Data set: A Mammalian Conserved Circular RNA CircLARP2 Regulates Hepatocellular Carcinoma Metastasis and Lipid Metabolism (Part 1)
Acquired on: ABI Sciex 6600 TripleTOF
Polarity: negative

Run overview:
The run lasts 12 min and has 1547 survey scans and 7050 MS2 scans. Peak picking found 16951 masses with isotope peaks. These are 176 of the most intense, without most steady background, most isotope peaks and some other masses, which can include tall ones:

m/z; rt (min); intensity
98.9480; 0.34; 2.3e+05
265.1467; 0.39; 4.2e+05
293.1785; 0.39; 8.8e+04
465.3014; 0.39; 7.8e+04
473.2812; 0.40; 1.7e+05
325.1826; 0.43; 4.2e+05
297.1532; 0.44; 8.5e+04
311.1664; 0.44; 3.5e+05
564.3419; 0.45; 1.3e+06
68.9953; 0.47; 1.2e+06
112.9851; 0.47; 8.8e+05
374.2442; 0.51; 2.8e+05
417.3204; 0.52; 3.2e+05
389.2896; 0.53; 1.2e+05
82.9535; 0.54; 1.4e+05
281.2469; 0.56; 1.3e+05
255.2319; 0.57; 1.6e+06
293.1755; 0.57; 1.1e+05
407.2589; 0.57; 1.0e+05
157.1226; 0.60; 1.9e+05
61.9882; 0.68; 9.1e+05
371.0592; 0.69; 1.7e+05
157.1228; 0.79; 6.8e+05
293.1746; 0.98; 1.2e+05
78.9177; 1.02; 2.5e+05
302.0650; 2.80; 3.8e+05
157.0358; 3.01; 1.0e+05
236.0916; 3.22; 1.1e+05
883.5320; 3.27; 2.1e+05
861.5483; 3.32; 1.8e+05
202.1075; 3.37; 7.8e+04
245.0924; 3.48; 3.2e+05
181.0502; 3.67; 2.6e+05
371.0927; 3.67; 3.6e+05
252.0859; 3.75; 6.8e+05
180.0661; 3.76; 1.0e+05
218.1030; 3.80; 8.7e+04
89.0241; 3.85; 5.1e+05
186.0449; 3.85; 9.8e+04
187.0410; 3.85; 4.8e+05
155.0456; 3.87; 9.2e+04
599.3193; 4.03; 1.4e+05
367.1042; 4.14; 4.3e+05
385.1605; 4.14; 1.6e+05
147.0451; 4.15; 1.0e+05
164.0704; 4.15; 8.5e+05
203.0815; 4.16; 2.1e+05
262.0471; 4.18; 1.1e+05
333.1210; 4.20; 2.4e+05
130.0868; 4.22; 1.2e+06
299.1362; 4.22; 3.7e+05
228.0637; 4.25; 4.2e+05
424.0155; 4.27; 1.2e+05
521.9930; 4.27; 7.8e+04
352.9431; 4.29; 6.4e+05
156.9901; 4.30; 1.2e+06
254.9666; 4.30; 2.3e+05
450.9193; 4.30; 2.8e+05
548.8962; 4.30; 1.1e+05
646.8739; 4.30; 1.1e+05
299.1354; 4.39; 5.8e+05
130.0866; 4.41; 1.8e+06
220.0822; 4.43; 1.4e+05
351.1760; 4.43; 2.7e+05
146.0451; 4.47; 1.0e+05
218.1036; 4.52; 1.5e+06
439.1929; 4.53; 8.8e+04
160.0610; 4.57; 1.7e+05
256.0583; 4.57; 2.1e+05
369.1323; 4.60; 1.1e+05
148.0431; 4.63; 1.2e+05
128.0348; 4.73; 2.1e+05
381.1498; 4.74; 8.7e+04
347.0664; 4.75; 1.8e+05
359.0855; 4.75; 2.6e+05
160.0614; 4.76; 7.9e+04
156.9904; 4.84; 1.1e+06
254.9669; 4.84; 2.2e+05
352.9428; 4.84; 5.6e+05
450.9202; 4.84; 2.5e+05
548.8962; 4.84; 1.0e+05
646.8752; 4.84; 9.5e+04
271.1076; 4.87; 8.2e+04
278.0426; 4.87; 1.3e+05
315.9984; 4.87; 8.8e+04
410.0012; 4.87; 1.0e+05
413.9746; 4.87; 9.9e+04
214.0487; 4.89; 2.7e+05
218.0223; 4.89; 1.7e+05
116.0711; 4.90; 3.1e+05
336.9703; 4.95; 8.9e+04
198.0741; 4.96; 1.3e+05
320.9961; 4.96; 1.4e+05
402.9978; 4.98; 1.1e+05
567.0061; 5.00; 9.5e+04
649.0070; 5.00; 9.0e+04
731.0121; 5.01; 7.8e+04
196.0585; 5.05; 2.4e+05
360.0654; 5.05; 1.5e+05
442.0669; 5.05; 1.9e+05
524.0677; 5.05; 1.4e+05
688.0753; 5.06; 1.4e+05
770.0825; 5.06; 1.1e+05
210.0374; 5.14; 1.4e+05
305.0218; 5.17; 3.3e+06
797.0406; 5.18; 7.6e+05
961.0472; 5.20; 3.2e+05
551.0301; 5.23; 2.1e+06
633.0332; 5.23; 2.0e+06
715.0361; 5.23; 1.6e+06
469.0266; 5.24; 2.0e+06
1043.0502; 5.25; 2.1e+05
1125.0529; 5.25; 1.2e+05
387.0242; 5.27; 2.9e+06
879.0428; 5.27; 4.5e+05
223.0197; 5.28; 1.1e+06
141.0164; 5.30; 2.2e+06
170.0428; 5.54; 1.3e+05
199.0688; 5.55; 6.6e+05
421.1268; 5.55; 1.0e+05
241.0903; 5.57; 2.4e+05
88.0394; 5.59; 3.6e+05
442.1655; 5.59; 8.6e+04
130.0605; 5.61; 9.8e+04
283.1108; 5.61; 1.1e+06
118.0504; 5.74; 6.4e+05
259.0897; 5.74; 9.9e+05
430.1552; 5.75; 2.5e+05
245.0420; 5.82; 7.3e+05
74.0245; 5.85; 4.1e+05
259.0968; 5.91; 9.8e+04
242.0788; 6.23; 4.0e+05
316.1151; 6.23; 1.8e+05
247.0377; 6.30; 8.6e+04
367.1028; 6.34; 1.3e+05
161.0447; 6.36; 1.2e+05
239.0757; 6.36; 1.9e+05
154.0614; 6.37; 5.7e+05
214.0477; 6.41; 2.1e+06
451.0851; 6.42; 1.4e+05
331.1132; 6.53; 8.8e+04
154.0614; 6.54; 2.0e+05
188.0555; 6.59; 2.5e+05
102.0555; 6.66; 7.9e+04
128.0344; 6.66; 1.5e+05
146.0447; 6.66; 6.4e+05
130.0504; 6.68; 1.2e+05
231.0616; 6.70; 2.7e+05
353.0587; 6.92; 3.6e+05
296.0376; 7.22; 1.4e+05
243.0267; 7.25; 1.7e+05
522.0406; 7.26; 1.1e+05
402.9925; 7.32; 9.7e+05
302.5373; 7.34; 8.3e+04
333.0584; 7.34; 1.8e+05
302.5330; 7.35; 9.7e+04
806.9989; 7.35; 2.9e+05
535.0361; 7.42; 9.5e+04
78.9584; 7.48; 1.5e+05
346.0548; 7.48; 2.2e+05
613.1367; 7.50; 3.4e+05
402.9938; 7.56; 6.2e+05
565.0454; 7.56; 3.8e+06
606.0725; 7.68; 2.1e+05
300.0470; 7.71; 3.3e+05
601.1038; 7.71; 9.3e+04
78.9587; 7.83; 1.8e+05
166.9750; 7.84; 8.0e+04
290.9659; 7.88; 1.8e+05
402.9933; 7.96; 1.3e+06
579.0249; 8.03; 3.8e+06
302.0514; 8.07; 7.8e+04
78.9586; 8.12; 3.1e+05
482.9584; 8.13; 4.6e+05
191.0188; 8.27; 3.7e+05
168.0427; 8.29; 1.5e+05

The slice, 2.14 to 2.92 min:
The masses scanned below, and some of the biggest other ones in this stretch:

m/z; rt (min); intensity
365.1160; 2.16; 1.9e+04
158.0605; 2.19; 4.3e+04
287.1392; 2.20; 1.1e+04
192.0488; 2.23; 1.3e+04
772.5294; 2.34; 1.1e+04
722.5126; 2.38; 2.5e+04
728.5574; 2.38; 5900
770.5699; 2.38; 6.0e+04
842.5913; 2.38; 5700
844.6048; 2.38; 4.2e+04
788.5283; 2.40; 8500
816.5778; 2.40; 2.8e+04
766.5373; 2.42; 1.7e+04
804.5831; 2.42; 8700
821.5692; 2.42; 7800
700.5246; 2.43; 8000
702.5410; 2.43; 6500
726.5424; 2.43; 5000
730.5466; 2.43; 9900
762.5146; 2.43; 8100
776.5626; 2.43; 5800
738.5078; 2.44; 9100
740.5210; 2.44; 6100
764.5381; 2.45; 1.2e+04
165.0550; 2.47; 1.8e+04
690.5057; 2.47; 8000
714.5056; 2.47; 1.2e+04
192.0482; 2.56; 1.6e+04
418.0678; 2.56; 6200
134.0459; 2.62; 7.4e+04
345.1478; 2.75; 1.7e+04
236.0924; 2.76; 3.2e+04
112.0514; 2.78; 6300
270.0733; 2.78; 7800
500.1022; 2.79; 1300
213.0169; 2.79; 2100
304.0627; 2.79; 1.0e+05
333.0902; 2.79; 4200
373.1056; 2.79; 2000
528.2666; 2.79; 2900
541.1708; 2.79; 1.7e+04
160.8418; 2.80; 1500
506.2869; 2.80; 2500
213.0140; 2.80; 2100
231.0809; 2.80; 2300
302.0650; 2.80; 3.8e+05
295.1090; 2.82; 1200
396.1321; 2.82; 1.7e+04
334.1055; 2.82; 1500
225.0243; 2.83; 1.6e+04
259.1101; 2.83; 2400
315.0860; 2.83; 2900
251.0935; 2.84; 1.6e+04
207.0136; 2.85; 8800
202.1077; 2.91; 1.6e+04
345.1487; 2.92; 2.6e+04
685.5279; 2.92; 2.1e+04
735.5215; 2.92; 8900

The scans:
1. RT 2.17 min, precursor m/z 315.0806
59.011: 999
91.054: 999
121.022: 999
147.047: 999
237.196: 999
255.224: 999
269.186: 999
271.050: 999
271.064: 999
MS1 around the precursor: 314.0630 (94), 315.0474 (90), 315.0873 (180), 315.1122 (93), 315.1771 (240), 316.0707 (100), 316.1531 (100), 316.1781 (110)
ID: The ion is C16H15N2O3S-. Another ion of the same compound would help confirm this. Much of the strong signal is not assigned to this ion.

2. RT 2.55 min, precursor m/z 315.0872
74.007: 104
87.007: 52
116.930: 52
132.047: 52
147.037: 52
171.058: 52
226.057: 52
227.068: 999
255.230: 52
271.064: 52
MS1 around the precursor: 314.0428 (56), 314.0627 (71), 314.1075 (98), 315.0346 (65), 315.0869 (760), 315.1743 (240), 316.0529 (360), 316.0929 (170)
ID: Tentative composition C17H15O6-. This scan alone may not settle the call. Much of the strong signal is not assigned to this ion.

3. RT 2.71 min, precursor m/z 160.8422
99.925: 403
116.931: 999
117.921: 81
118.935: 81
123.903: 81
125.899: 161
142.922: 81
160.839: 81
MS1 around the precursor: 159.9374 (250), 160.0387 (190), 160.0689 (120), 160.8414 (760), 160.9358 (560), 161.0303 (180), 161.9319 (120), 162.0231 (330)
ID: Likely inorganic or metal-containing ion. This scan alone may not settle the call. (p = 0.78) The spectrum may be mixed.

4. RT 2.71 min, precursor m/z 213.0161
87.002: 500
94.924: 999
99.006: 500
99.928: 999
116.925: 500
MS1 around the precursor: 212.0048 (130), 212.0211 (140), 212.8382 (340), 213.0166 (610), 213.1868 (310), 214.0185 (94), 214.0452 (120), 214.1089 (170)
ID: Likely inorganic or metal-containing ion. (p = 0.65) The spectrum may be mixed.

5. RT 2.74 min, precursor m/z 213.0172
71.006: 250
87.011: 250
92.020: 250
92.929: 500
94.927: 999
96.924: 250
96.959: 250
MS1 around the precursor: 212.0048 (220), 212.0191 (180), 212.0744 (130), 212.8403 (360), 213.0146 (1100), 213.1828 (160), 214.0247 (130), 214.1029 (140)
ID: Likely inorganic or metal-containing ion. (p = 0.65)

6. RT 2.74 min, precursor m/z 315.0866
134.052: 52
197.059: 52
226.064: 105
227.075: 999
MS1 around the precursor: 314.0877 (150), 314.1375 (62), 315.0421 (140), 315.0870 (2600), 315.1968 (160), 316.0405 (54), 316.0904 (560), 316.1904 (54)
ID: Tentative composition C17H15O6-. This scan alone may not settle the call. Much of the strong signal is not assigned to this ion.

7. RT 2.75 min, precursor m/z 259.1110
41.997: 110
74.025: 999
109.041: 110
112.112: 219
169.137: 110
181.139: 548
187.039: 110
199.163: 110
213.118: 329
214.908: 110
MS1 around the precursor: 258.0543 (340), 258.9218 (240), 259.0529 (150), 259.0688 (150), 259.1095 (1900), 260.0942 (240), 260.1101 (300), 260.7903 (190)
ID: Low-mass fragments fit 112.112 C7H14N-, 74.025 C2H4NO2-. Often a marker: 74.025 (glycinate); isomers are possible. No confident formula. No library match.

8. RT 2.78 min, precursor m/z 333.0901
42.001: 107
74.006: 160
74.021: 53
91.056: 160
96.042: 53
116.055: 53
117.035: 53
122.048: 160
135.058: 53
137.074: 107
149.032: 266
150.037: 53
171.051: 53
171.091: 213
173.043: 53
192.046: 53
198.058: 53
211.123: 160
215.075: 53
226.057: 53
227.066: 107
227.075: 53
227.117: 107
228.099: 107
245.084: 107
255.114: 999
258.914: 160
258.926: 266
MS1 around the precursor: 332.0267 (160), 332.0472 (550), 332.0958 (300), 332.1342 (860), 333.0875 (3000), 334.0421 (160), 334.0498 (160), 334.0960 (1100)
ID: [M-H]- of C16H18N2O4S; a weak lead is Penicillin G, CC1(C)SC2C(NC(=O)Cc3ccccc3)C(=O)N2C1C(=O)O or something close to it. This scan alone may not settle the call. (p = 0.67).
Fragment ions: 255.114 C15H15N2O2- (CH2O2S lost); 227.117 C14H15N2O-; 227.066 C13H11N2S-; 211.123 C14H15N2-; 198.058 C9H12NO2S-; 173.043 C11H9S-; 117.035 C8H5O-; 116.055 C5H10NS-; 91.056 C7H7-; 74.006 C2H4NS-

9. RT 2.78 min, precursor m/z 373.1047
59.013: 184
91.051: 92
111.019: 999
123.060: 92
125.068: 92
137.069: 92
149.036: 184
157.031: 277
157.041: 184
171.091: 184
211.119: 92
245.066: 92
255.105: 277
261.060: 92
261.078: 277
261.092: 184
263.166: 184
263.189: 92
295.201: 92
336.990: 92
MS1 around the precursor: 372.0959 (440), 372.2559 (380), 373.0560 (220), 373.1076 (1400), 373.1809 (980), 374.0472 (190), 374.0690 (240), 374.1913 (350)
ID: Low-mass fragments fit 111.019 C4H3N2O2-, 59.013 C2H3O2-. No confident formula. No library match. The spectrum may be mixed.

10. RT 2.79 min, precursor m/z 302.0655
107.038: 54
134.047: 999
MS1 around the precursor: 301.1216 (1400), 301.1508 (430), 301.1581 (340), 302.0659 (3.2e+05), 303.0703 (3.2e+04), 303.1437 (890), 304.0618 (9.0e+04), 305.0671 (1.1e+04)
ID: Likely Adenosine, Nc1ncnc2c1ncn2C1OC(CO)C(O)C1O (C10H13N5O4, [M+Cl]-). (p = 0.82).
Structure candidates for C10H13N5O4 [M+Cl]-, most likely first: Adenosine, Nc1ncnc2c1ncn2C1OC(CO)C(O)C1O 82%; not listed 18%
Fragment ions: 134.047 C5H4N5- deprotonated adenine; 107.038 C3H8ClN2-

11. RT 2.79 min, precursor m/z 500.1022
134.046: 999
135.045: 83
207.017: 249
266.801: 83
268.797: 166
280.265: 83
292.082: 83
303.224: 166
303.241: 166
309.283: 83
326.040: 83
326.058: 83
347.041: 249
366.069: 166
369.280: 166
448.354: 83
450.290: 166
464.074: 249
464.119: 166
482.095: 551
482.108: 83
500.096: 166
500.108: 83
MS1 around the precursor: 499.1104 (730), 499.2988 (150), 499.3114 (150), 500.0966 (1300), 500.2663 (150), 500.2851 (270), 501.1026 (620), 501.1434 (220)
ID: Neutral losses: H2O to 482.095. Ranked ion formulas (unconfirmed): C20H22NO14-, score 0.79. If right, neutral C20H23NO14, [M-H]-. If C20H22NO14-: assigned ions: 482.095 C20H20NO13-, 366.069 C12H16NO12-, 347.041 C16H11O9-, 292.082 C14H14NO6-, 135.045 C8H7O2-, 134.046 C4H8NO4-. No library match.

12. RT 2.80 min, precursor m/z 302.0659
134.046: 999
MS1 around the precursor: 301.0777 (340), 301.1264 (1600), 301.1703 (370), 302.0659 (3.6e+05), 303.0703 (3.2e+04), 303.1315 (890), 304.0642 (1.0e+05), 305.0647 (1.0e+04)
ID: [M+Cl]- of C10H13N5O4; probably Adenosine, Nc1ncnc2c1ncn2C1OC(CO)C(O)C1O or a near isomer. (p = 0.78).
Structure candidates for C10H13N5O4 [M+Cl]-, most likely first: Adenosine, Nc1ncnc2c1ncn2C1OC(CO)C(O)C1O 22%; 2-(hydroxymethyl)-5-(2-imino-1H-purin-9-yl)oxolane-3,4-diol, N=c1nc2c(c[nH]1)ncn2C1OC(CO)C(O)C1O 4%; not listed 74%
Fragment ions: 134.046 C4H8NO4-

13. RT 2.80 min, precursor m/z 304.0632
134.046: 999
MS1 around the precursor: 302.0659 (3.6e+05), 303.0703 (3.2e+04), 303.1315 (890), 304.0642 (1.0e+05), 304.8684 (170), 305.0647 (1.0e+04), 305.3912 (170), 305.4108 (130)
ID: [M+Cl]- of C10H13N5O4; probably Adenosine, Nc1ncnc2c1ncn2C1OC(CO)C(O)C1O or a near isomer. What was isolated is the M+2 isotope of that ion. (p = 0.70)

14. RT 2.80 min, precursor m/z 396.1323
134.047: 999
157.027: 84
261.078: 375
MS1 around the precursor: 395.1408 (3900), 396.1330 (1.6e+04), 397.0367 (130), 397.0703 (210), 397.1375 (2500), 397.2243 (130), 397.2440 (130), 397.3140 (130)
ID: Ranked ion formulas (unconfirmed): C17H23N3O6P-, score 0.32. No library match.

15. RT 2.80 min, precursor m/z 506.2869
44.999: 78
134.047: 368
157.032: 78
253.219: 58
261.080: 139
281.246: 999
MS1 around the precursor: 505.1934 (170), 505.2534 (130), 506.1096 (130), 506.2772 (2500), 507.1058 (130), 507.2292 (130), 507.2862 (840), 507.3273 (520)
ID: C24H45NO8P-; most likely C24H46NO8P as [M-H]-. No structure assigned. (p = 0.92). Class: Glycerophospholipids. This scan alone may not settle the call.
Structure candidates for C24H46NO8P [M-H]-, most likely first: CCCCCCCCC=CCCCCCCCC(=O)OCC(COP(=O)(O)OCCN)OC=O (in silico) 14%; CCCCCCCCC=CCCCCCCCC(=O)OC(COC=O)COP(=O)(O)OCCN (in silico) 7%; not listed 79%
Fragment ions: 281.246 C18H33O2-; 253.219 C16H29O2-; 44.999 CHO2-

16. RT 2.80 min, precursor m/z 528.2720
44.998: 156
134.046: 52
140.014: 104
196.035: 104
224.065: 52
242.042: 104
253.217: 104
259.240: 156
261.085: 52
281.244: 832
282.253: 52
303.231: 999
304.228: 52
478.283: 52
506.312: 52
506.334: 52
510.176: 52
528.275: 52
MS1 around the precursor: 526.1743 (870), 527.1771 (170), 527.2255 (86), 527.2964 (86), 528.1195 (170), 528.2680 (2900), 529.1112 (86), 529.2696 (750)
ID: C26H43NO8P-; most likely C26H44NO8P as [M-H]-. No structure assigned. (p = 0.81). Class: Glycerophospholipids. This scan alone may not settle the call.
Structure candidates for C26H44NO8P [M-H]-, most likely first: CCCCCC=CCC=CCC=CCC=CCCCC(=O)OC(COC=O)COP(=O)(O)OCCN (in silico) 9%; CCCCCC=CCC=CCC=CCC=CCCCC(=O)OCC(COP(=O)(O)OCCN)OC=O (in silico) 4%; not listed 87%
Fragment ions: 528.275 precursor; 304.228 C19H30NO2-; 303.231 C20H31O2-; 253.217 C16H29O2-; 242.042 C6H13NO7P-; 134.046 C4H8NO4-; 44.998 CHO2-

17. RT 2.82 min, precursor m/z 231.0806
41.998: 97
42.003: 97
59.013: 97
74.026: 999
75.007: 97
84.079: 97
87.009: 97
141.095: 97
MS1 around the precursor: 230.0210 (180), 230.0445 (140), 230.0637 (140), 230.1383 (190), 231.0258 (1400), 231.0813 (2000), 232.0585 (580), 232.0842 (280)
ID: C9H15N2O3S-; most likely C9H16N2O3S as [M-H]-. No structure assigned. (p = 0.89). Class: Carboxylic acids and derivatives.
Structure candidates for C9H16N2O3S [M-H]-, most likely first: CCCC1NC(C(=O)NCC(=O)O)CS1 (in silico) 9%; CC(C)C1NC(C(=O)NCC(=O)O)CS1 (in silico) 5%; CC1NC(C(=O)NCC(=O)O)C(C)(C)S1 (in silico) 3%; not listed 83%
Fragment ions: 87.009 C3H3O3-; 75.007 C2H3O3-; 74.026 C2H4NO2-; 59.013 C2H3O2-; 41.998 CNO-

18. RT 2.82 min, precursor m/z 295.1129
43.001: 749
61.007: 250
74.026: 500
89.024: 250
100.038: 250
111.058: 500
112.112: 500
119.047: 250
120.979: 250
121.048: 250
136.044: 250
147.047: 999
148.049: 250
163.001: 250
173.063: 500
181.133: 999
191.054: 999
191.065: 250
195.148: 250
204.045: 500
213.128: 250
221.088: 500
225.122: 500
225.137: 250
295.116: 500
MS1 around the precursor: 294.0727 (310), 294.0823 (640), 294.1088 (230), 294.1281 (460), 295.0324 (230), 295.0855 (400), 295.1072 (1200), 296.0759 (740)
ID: Low-mass fragments fit 112.112 C7H14N-, 89.024 C3H5O3-, 74.026 C2H4NO2-. Often a marker: 89.024 (lactate), 74.026 (glycinate); isomers are possible. No confident formula. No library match.

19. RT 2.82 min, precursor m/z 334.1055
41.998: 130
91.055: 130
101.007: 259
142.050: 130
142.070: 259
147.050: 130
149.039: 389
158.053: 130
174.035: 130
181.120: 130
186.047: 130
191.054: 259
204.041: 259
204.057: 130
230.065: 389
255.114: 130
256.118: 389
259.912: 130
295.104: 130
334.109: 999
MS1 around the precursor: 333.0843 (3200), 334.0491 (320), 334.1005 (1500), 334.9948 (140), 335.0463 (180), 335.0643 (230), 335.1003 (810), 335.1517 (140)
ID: Tentative composition C20H16NO4-. This scan alone may not settle the call.

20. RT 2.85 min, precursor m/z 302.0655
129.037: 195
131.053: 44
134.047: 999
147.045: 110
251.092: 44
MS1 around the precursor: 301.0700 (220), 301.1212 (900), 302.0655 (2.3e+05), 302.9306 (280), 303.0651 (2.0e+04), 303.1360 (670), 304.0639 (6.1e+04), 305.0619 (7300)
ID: [M+Cl]- of C10H13N5O4; a weak lead is Adenosine, Nc1ncnc2c1ncn2C1OC(CO)C(O)C1O or something close to it. Another ion of the same compound would help confirm this. (p = 0.62)

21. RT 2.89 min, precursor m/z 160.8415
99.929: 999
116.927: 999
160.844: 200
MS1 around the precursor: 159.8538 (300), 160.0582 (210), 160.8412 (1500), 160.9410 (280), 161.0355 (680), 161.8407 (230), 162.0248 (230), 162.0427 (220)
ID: Likely inorganic or metal-containing ion. (p = 0.80)

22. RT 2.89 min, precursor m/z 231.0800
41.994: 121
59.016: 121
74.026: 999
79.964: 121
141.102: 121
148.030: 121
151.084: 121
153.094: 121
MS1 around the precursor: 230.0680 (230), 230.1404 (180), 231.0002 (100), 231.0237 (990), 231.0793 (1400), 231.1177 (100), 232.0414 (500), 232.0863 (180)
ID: C9H15N2O3S-; most likely C9H16N2O3S as [M-H]-. No structure assigned. (p = 0.86) Class: Carboxylic acids and derivatives. This scan alone may not settle the call. The spectrum may be mixed.
Structure candidates for C9H16N2O3S [M-H]-, most likely first: CCCC1NC(C(=O)NCC(=O)O)CS1 (in silico) 7%; CC(C)C1NC(C(=O)NCC(=O)O)CS1 (in silico) 4%; CC1NC(C(=O)NCC(=O)O)C(C)(C)S1 (in silico) 3%; not listed 86%
Fragment ions: 141.102 C7H13N2O- (C2H2O2S lost); 74.026 C2H4NO2-

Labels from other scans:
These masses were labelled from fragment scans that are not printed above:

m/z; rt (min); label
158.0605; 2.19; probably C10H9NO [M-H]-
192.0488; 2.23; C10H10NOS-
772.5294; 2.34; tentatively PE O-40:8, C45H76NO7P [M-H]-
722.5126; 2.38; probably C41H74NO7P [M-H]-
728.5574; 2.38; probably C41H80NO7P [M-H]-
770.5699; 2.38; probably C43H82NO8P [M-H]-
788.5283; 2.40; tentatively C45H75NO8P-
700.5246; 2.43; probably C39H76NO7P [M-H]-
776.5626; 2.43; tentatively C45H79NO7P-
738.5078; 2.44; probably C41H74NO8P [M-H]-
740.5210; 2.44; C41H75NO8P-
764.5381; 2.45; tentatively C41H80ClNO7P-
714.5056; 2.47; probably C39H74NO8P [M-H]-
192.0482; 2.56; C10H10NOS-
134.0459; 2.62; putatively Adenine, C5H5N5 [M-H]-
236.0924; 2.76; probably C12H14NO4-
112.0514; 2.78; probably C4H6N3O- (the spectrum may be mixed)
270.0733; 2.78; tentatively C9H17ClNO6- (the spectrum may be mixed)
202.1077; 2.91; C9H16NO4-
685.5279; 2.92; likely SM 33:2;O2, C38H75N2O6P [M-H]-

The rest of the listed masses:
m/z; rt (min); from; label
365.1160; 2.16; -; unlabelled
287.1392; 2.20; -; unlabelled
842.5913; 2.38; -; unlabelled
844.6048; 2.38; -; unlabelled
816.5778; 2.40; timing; probably [M+HCOO]- of the molecule that gives 770.5699 (C43H82NO8P)
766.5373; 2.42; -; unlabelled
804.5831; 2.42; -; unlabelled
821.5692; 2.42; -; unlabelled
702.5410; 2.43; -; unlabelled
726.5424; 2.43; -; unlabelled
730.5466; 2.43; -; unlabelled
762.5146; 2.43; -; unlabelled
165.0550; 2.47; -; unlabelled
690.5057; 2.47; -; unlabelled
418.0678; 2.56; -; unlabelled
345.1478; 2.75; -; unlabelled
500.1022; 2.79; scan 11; unlabelled
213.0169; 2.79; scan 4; probably an inorganic or metal-containing ion
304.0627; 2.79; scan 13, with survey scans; probably an isotope peak of 302.0650
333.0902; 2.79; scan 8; tentatively Penicillin G or an isomer, C16H18N2O4S [M-H]-
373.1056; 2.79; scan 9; unlabelled
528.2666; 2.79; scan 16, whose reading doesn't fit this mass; unlabelled
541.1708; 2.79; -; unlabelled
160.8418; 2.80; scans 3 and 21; probably an inorganic or metal-containing ion
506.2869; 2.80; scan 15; probably C24H46NO8P [M-H]-
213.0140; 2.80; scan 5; probably an inorganic or metal-containing ion
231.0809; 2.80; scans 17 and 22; probably C9H16N2O3S [M-H]-
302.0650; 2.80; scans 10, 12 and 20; likely Adenosine, C10H13N5O4 [M+Cl]-
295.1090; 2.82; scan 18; unlabelled
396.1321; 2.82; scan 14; unlabelled
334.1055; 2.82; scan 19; tentatively C20H16NO4-
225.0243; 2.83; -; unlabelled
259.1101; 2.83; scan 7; unlabelled
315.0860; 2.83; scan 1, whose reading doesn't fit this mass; unlabelled
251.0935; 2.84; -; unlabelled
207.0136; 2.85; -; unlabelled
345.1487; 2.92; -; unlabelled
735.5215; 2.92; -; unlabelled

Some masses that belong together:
- At 2.38 min, 2 masses probably come from one molecule, C43H82NO8P: 770.5699 [M-H]- and 816.5778 [M+HCOO]-.